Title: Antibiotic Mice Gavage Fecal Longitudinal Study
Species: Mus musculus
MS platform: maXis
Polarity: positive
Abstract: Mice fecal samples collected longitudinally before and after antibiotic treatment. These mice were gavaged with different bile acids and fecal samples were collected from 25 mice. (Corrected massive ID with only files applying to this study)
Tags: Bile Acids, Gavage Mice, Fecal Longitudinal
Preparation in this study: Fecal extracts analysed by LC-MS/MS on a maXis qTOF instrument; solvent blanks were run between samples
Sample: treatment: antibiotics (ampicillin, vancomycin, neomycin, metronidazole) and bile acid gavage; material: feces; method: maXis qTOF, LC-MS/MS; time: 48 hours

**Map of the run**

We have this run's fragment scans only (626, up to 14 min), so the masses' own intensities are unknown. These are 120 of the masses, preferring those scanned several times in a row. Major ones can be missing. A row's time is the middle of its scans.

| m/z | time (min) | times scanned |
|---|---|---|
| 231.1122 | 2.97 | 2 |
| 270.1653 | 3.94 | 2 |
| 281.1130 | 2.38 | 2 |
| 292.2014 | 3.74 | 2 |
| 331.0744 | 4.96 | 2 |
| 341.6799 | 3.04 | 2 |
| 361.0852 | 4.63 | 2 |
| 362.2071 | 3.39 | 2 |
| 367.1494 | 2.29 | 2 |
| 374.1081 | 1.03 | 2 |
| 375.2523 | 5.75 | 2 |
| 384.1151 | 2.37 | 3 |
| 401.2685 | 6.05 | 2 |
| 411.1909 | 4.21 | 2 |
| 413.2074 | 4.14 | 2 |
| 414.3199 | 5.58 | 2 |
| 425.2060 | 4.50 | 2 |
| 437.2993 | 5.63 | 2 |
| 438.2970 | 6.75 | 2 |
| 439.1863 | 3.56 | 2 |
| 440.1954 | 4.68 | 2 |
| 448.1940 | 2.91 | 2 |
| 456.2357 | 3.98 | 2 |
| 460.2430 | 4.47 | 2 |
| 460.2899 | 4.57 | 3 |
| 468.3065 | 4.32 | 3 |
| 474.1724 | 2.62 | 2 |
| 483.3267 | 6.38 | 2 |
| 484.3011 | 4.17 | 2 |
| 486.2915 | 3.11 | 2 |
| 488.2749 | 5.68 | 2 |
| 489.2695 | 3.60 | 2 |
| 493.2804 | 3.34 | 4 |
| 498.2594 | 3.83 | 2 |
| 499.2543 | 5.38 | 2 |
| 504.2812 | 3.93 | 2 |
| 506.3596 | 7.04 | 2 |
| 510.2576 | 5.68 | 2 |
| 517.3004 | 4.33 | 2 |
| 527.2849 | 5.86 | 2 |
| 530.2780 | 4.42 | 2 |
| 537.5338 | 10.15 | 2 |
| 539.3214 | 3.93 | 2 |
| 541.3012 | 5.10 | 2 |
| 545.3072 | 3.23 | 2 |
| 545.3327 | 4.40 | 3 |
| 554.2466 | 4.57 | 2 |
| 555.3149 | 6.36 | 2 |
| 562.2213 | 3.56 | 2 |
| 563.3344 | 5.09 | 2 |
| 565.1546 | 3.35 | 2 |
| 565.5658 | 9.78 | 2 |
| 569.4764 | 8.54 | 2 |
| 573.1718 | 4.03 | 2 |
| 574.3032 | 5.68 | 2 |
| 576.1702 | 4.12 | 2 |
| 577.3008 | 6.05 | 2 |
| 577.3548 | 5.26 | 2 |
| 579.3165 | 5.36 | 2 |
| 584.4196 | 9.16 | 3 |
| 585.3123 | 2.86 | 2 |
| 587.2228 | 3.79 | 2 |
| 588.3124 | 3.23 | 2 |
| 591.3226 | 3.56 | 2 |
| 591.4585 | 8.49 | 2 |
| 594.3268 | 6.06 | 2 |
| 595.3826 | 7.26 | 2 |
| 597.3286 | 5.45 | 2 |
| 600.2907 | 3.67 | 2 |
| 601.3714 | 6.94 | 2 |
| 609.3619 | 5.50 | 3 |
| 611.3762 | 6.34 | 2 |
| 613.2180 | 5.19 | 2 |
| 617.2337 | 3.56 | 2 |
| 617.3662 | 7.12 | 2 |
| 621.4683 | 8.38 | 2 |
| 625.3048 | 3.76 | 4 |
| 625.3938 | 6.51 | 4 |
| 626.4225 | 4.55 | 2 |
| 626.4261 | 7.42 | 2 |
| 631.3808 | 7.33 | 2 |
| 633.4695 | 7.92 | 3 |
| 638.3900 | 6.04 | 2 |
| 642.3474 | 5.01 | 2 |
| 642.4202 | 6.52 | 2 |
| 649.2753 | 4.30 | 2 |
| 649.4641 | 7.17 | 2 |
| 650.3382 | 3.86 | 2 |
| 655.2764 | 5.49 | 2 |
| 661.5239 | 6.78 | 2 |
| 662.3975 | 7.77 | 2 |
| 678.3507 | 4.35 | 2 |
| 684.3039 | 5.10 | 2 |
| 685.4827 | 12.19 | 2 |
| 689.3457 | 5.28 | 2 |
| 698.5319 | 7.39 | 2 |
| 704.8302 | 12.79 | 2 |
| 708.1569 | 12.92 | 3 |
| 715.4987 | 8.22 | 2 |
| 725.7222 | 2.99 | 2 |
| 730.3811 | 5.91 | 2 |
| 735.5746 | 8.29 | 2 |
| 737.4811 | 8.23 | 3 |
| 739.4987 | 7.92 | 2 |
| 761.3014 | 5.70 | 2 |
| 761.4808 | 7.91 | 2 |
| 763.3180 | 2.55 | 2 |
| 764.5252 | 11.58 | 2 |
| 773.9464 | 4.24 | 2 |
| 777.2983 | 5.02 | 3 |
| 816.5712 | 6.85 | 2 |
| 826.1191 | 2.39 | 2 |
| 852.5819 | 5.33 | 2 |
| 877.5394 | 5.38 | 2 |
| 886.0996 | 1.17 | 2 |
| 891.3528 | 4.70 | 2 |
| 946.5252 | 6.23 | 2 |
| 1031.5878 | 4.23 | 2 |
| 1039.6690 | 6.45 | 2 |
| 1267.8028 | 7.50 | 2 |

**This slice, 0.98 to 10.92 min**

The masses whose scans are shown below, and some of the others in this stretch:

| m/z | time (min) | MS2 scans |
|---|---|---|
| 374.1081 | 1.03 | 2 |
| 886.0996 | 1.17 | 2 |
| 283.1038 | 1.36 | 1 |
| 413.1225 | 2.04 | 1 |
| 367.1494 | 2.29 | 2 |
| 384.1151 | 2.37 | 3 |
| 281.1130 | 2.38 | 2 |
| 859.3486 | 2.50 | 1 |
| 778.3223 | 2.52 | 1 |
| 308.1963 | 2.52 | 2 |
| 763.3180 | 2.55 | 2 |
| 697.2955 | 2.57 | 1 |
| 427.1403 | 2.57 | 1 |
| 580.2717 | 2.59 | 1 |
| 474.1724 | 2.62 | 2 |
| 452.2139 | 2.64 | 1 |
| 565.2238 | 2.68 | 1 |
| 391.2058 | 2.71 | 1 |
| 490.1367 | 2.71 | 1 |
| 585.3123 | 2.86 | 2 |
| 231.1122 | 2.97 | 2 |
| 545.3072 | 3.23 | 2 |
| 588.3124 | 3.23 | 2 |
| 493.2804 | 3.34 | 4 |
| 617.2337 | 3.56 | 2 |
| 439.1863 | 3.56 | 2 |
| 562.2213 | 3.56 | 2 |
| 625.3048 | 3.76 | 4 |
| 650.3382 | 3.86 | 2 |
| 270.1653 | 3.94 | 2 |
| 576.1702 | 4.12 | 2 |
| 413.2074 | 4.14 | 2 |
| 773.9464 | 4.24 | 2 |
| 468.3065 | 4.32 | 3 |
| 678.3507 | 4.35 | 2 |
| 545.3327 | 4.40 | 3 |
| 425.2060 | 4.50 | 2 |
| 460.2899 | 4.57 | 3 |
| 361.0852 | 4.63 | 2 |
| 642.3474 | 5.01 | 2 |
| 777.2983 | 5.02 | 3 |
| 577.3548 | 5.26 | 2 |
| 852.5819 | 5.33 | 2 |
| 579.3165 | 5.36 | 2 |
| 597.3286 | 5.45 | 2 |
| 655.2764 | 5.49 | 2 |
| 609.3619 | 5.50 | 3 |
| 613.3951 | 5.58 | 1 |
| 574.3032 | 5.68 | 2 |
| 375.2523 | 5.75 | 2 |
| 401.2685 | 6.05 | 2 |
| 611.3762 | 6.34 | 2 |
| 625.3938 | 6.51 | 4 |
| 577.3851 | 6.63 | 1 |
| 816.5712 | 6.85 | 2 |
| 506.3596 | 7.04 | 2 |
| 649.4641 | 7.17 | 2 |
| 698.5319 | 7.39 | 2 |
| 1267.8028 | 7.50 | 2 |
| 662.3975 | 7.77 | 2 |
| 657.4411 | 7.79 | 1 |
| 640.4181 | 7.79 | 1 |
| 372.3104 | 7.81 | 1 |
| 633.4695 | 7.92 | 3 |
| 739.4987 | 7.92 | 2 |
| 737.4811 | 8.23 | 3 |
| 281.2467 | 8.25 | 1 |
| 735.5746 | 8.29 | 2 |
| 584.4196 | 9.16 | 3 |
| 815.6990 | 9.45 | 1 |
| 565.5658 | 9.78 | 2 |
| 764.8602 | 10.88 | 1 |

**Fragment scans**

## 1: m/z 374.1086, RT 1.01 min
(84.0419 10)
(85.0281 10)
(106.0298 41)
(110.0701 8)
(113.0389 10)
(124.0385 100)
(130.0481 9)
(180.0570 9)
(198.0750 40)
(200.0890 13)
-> Ion formula probably C15H20NO10+. This scan alone may not settle the call. Estimated probability 0.89.
Assigned peaks:
  85.0281 = C4H5O2+
  106.0298 = C6H4NO+
  113.0389 = C9H5+
  124.0385 = C6H6NO2+
  198.0750 = C9H12NO4+ (loss of C6H8O6)

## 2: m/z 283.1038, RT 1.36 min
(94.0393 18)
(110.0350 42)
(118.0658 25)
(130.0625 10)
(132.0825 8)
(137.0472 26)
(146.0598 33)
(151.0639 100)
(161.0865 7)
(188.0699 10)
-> Ion C11H15N4O5+, likely [M+H]+ of C11H14N4O5; structure open. Estimated probability 0.79.
Assigned peaks:
  94.0393 = C4H4N3+ (loss of C7H11NO5)
  110.0350 = C4H4N3O+ (loss of C7H11NO4)
  118.0658 = C8H8N+ (loss of C3H7N3O5)
  137.0472 = C7H7NO2+•
  146.0598 = C9H8NO+ (loss of C2H7N3O4)
Ranked candidates for C11H14N4O5 [M+H]+:
  1-Methylinosine, Cn1cnc2c(ncn2C2OC(CO)C(O)C2O)c1=O (0.20)
  none of these (0.80)

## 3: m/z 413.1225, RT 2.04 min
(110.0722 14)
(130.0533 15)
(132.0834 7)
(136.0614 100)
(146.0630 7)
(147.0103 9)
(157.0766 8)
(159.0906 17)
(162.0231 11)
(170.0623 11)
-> Ion C15H21N6O6S+, likely [M+H]+ of C15H20N6O6S; structure open. This scan alone may not settle the call. Estimated probability 0.70.
Assigned peaks:
  110.0722 = C5H8N3+
  130.0533 = C8H6N2+•
  132.0834 = C6H14NS+
  146.0630 = C6H12NOS+
  147.0103 = C5H7O3S+
  157.0766 = C10H9N2+
  162.0231 = C5H8NO3S+
  170.0623 = C6H10N4S+•

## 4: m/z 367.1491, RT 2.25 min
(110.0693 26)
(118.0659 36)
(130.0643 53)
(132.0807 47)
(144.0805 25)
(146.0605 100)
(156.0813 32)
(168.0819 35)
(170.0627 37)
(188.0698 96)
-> [M+H]+ of C17H22N2O7; probably 1-beta-D-Glucopyranosyl-L-tryptophan, NC(Cc1cn(C2OC(CO)C(O)C(O)C2O)c2ccccc12)C(=O)O or a near isomer. Estimated probability 0.82.
Assigned peaks:
  118.0659 = C8H8N+
  130.0643 = C9H8N+
  132.0807 = C9H10N+
  144.0805 = C10H10N+
  146.0605 = C9H8NO+
  156.0813 = C11H10N+
  168.0819 = C12H10N+ (loss of C5H13NO7)
  188.0698 = C11H10NO2+ (loss of C6H13NO5)
Ranked candidates for C17H22N2O7 [M+H]+:
  1-beta-D-Glucopyranosyl-L-tryptophan, NC(Cc1cn(C2OC(CO)C(O)C(O)C2O)c2ccccc12)C(=O)O (0.33)
  Tryptophan 2-C-mannoside, NC(Cc1c(C2OC(CO)C(O)C(O)C2O)[nH]c2ccccc12)C(=O)O (0.25)
  NC(Cc1c[nH]c2ccccc12)C(=O)OC1C(O)OC(CO)C(O)C1O (0.05)
  O=C(O)C(Cc1c[nH]c2ccccc12)NC1OC(CO)C(O)C(O)C1O (0.03)
  none of these (0.34)

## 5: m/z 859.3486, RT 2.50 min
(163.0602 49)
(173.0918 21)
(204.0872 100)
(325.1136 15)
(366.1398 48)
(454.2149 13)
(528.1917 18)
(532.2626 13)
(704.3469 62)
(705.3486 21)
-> Low-mass fragments fit 173.0918 C7H13N2O3+. Formula: undetermined. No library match.

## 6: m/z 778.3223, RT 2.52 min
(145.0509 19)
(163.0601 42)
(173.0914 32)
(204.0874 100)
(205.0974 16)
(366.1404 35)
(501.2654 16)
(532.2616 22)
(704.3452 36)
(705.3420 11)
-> Formula: undetermined. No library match.

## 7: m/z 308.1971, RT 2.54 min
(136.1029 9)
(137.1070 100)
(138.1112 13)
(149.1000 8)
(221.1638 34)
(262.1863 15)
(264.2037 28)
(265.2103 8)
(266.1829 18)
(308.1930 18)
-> Ion C16H26N3O3+, likely [M+H]+ of C16H25N3O3; structure open. This scan alone may not settle the call. Estimated probability 0.87.
Assigned peaks:
  137.1070 = C8H13N2+ (loss of C8H13NO3)
  221.1638 = C13H21N2O+ (loss of C3H5NO2)

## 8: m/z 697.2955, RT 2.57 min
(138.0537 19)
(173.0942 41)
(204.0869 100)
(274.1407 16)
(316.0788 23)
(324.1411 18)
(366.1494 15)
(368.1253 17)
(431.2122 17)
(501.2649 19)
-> Formula: undetermined. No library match.

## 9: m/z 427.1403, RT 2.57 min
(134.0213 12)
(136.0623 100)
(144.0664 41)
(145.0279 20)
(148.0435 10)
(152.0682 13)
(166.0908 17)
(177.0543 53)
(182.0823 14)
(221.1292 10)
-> Ion C16H23N6O6S+, likely [M+H]+ of C16H22N6O6S; structure open. This scan alone may not settle the call. Estimated probability 0.70.
Assigned peaks:
  136.0623 = C5H6N5+
  144.0664 = C6H10NO3+
  145.0279 = C9H5O2+
  148.0435 = C5H10NO2S+
  166.0908 = C6H16NO2S+
  182.0823 = C9H12NO3+
  221.1292 = C12H17N2O2+

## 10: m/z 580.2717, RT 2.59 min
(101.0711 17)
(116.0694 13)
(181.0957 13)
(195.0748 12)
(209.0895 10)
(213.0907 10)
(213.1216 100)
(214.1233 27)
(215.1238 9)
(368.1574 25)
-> Low-mass fragments fit 101.0711 C4H9N2O+. Formula: undetermined. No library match.

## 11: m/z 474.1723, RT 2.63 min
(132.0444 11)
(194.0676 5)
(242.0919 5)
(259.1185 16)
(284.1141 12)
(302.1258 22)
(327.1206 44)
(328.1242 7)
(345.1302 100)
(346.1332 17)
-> Likely Folinic acid, Nc1nc(=O)c2c([nH]1)NCC(CNc1ccc(C(=O)NC(CCC(=O)O)C(=O)O)cc1)N2C=O (C20H23N7O7, [M+H]+). Estimated probability 0.75. Likely class: Carboxylic acids and derivatives.
Assigned peaks:
  132.0444 = C8H6NO+
  194.0676 = C7H8N5O2+ (*C1CNc2[nH]c(N)nc(=O)c2N1C=O)
  242.0919 = C13H12N3O2+
  302.1258 = C14H16N5O3+ (loss of C6H8N2O4)
  345.1302 = C15H17N6O4+ (loss of C5H7NO3)
Ranked candidates for C20H23N7O7 [M+H]+:
  Folinic acid, Nc1nc(=O)c2c([nH]1)NCC(CNc1ccc(C(=O)NC(CCC(=O)O)C(=O)O)cc1)N2C=O (0.75)
  CN1C(=O)c2nc(N)nc(=O)n2CC1CNc1ccc(C(=O)NC(CCC(=O)O)C(=O)O)cc1 (0.05)
  10-Formyltetrahydrofolate, Nc1nc2c(c(=O)[nH]1)NC(CN(C=O)c1ccc(C(=O)NC(CCC(=O)O)C(=O)O)cc1)CN2 (0.03)
  none of these (0.17)

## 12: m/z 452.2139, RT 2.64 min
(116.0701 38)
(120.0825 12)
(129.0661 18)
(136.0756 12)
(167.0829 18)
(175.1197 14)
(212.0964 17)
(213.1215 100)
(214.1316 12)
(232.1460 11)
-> Low-mass fragments fit 116.0701 C5H10NO2+. Formula: undetermined. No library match.

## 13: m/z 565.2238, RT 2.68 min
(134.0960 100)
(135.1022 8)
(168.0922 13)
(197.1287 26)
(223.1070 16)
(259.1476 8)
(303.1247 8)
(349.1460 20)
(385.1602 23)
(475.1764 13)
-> Neutral losses: C6H12O6 to 385.1602. Low-mass fragments fit 134.0960 C9H12N+. Formula: undetermined. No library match.

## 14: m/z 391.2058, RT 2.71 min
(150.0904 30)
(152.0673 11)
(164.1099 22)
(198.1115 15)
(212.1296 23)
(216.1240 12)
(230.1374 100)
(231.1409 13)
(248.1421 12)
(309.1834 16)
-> Formula: undetermined. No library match.

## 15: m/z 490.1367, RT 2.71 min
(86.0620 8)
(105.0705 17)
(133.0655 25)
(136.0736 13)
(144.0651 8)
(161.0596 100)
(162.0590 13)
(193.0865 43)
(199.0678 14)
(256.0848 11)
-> Low-mass fragments fit 144.0651 C6H10NO3+, 105.0705 C8H9+. Formula: undetermined. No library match.

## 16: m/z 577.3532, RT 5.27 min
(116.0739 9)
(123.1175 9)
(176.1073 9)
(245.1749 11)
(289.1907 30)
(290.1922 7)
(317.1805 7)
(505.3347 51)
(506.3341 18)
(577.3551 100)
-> Low-mass fragments fit 123.1175 C9H15+. Formula: undetermined. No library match.

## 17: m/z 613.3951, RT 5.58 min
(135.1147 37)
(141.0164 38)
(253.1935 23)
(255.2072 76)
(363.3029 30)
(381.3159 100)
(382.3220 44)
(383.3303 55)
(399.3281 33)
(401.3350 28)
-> Formula: undetermined. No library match.

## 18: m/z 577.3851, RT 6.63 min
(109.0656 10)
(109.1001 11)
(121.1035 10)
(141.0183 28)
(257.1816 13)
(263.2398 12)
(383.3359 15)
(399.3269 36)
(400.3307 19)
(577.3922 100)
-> Low-mass fragments fit 109.0656 C7H9O+. Formula: undetermined. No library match.

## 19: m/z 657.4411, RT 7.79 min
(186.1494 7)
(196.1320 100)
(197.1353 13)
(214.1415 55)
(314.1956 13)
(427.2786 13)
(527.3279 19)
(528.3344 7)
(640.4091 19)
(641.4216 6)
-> [M+NH4]+ of C33H57N3O9; best candidate, uncertain: Enniatin B, CC(C)C1OC(=O)C(C(C)C)N(C)C(=O)C(C(C)C)OC(=O)C(C(C)C)N(C)C(=O)C(C(C)C)OC(=O)C(C(C)C)N(C)C1=O. Estimated probability 0.62.
Assigned peaks:
  186.1494 = C10H20NO2+
  196.1320 = C9H16N4O+•
  314.1956 = C16H28NO5+
  527.3279 = C31H45NO6+•
  528.3344 = C31H46NO6+
Ranked candidates for C33H57N3O9 [M+NH4]+:
  Enniatin B, CC(C)C1OC(=O)C(C(C)C)N(C)C(=O)C(C(C)C)OC(=O)C(C(C)C)N(C)C(=O)C(C(C)C)OC(=O)C(C(C)C)N(C)C1=O (0.62)
  CCC(C)C1OC(=O)C(C(C)C)N(C)C(=O)C(C(C)C)OC(=O)C(C(C)C)N(C)C(=O)C(C(C)C)OC(=O)C(C(C)C)NC1=O (0.04)
  CC(C)CC1NC(=O)C(C(C)C)OC(=O)C(C(C)C)N(C)C(=O)C(C(C)C)OC(=O)C(C(C)C)N(C)C(=O)C(C(C)C)OC1=O (in silico) (0.03)
  none of these (0.31)

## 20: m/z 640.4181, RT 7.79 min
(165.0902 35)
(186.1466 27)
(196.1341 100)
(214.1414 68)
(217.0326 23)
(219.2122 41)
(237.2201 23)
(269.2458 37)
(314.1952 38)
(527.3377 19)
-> Appears at about the same time as scan 19, and together they fit one molecule, C33H57N3O9, as [M+NH4]+ there and [M+H]+ here. [M+H]+ of C33H57N3O9; best candidate, uncertain: Enniatin B, CC(C)C1OC(=O)C(C(C)C)N(C)C(=O)C(C(C)C)OC(=O)C(C(C)C)N(C)C(=O)C(C(C)C)OC(=O)C(C(C)C)N(C)C1=O. Estimated probability 0.56.
Assigned peaks:
  165.0902 = C10H13O2+
  196.1341 = C11H18NO2+
  217.0326 = C6H7N3O6+•
  219.2122 = C16H27+
  314.1952 = C16H28NO5+
  527.3377 = C32H47O6+
Ranked candidates for C33H57N3O9 [M+H]+:
  Enniatin B, CC(C)C1OC(=O)C(C(C)C)N(C)C(=O)C(C(C)C)OC(=O)C(C(C)C)N(C)C(=O)C(C(C)C)OC(=O)C(C(C)C)N(C)C1=O (0.56)
  none of these (0.44)

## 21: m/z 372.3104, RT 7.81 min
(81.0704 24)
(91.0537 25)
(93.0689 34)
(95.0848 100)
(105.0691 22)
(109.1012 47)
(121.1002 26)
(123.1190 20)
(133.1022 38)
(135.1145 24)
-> Tentative: MG 18:2 (C21H38O4, [M+NH4]+). The chain is known only by its carbons and double bonds.
Assigned peaks:
  81.0704 = C6H9+
  91.0537 = C7H7+
  93.0689 = C7H9+
  95.0848 = C7H11+
  105.0691 = C8H9+
  109.1012 = C8H13+
  133.1022 = C10H13+

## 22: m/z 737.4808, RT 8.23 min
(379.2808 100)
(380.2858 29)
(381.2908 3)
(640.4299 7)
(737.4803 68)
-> Ion C40H66N4NaO7+, likely [M+Na]+ of C40H66N4O7; structure open. Estimated probability 0.91. Likely class: Polypeptides. Another ion of the same compound would help confirm this.

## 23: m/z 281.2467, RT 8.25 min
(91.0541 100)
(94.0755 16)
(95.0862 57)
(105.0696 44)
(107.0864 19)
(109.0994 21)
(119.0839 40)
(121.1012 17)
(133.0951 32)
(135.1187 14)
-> Composition C18H33O2+; not identified further. Estimated probability 1.00.
Assigned peaks:
  91.0541 = C7H7+
  95.0862 = C7H11+ (loss of C11H22O2)
  105.0696 = C8H9+
  107.0864 = C8H11+ (loss of C10H22O2)
  121.1012 = C9H13+ (loss of C9H20O2)

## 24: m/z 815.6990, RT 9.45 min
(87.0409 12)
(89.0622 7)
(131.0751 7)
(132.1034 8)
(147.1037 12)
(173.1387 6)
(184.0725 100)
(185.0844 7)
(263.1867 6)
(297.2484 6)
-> SM 42:1;O2, C47H95N2O6P, [M+H]+; sphingomyelin by its class-specific fragments.
Assigned peaks:
  184.0725 = C5H15NO4P+

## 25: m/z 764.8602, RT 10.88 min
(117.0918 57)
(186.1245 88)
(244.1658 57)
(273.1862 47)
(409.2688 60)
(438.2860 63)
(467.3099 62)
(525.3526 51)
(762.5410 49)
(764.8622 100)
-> Low-mass fragments fit 117.0918 C6H13O2+. Formula: undetermined. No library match.

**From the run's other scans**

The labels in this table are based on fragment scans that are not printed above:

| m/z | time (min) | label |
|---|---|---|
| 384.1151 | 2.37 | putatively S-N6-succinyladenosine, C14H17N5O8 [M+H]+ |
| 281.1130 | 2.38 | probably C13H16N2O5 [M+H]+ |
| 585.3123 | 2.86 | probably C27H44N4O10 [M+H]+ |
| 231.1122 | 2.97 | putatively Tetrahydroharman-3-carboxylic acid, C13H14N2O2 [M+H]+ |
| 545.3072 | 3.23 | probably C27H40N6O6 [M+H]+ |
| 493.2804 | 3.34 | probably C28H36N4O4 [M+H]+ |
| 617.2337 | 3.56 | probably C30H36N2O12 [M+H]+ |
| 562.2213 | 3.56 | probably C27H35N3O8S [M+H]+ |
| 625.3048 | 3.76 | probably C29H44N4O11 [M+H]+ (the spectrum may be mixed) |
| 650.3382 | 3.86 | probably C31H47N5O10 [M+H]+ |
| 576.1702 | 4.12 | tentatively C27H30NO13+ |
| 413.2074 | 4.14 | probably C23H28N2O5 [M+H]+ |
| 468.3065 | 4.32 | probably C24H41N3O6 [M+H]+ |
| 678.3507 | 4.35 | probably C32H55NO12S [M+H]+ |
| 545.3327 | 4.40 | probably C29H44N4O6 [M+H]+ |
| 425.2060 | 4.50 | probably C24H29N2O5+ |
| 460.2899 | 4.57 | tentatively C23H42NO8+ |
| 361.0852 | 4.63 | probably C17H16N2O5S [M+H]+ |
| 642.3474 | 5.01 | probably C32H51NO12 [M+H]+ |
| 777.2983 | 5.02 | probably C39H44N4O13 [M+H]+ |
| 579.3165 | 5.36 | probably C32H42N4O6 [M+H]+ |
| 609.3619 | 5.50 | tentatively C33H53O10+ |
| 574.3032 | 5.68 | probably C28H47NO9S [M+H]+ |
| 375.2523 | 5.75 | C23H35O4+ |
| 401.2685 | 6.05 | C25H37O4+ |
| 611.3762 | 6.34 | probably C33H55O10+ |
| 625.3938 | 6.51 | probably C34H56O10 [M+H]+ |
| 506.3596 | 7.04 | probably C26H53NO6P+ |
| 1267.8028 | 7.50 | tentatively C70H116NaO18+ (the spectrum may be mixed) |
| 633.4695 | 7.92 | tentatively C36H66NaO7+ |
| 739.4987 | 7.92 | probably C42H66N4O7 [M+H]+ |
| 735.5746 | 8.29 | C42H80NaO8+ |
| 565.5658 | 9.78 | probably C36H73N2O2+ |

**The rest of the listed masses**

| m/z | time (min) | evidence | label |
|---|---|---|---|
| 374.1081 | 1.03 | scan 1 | tentatively C15H20NO10+ |
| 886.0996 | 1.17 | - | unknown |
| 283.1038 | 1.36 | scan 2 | probably C11H14N4O5 [M+H]+ |
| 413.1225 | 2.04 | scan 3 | probably C15H20N6O6S [M+H]+ |
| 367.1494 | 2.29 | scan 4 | likely 1-beta-D-Glucopyranosyl-L-tryptophan or an isomer, C17H22N2O7 [M+H]+ |
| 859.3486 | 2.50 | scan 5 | unknown |
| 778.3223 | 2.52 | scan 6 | unknown |
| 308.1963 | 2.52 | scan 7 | probably C16H25N3O3 [M+H]+ |
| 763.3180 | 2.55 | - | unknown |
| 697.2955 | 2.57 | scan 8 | unknown |
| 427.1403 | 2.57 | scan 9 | probably C16H22N6O6S [M+H]+ |
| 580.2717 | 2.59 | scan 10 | unknown |
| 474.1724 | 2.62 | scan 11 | likely Folinic acid, C20H23N7O7 [M+H]+ |
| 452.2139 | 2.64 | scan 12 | unknown |
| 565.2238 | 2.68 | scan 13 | unknown |
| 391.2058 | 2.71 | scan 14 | unknown |
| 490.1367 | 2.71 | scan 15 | unknown |
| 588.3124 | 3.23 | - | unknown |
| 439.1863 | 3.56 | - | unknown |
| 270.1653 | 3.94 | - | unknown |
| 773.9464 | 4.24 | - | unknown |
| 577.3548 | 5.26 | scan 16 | unknown |
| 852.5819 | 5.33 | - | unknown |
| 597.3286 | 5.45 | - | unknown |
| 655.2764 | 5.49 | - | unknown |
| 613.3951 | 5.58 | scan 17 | unknown |
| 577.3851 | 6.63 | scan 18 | unknown |
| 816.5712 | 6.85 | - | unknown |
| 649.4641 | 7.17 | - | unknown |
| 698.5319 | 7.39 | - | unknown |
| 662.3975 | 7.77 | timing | probably [M+Na]+ of the molecule that gives 640.4181 (tentatively Enniatin B) |
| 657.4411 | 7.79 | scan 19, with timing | probably [M+NH4]+ of the molecule that gives 640.4181 (tentatively Enniatin B) |
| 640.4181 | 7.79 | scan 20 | tentatively Enniatin B, C33H57N3O9 [M+H]+ |
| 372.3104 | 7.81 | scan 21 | tentatively MG 18:2 or an isomer, C21H38O4 [M+NH4]+ |
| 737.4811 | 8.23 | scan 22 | probably C40H66N4O7 [M+Na]+ |
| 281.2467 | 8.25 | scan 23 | C18H33O2+ |
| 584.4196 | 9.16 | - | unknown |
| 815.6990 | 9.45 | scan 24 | SM 42:1;O2, C47H95N2O6P [M+H]+ |
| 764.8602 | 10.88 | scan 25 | unknown |

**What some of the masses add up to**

- At 7.79 min, 3 masses probably come from one molecule, tentatively Enniatin B (C33H57N3O9): 640.4181 [M+H]+, 662.3975 [M+Na]+ and 657.4411 [M+NH4]+.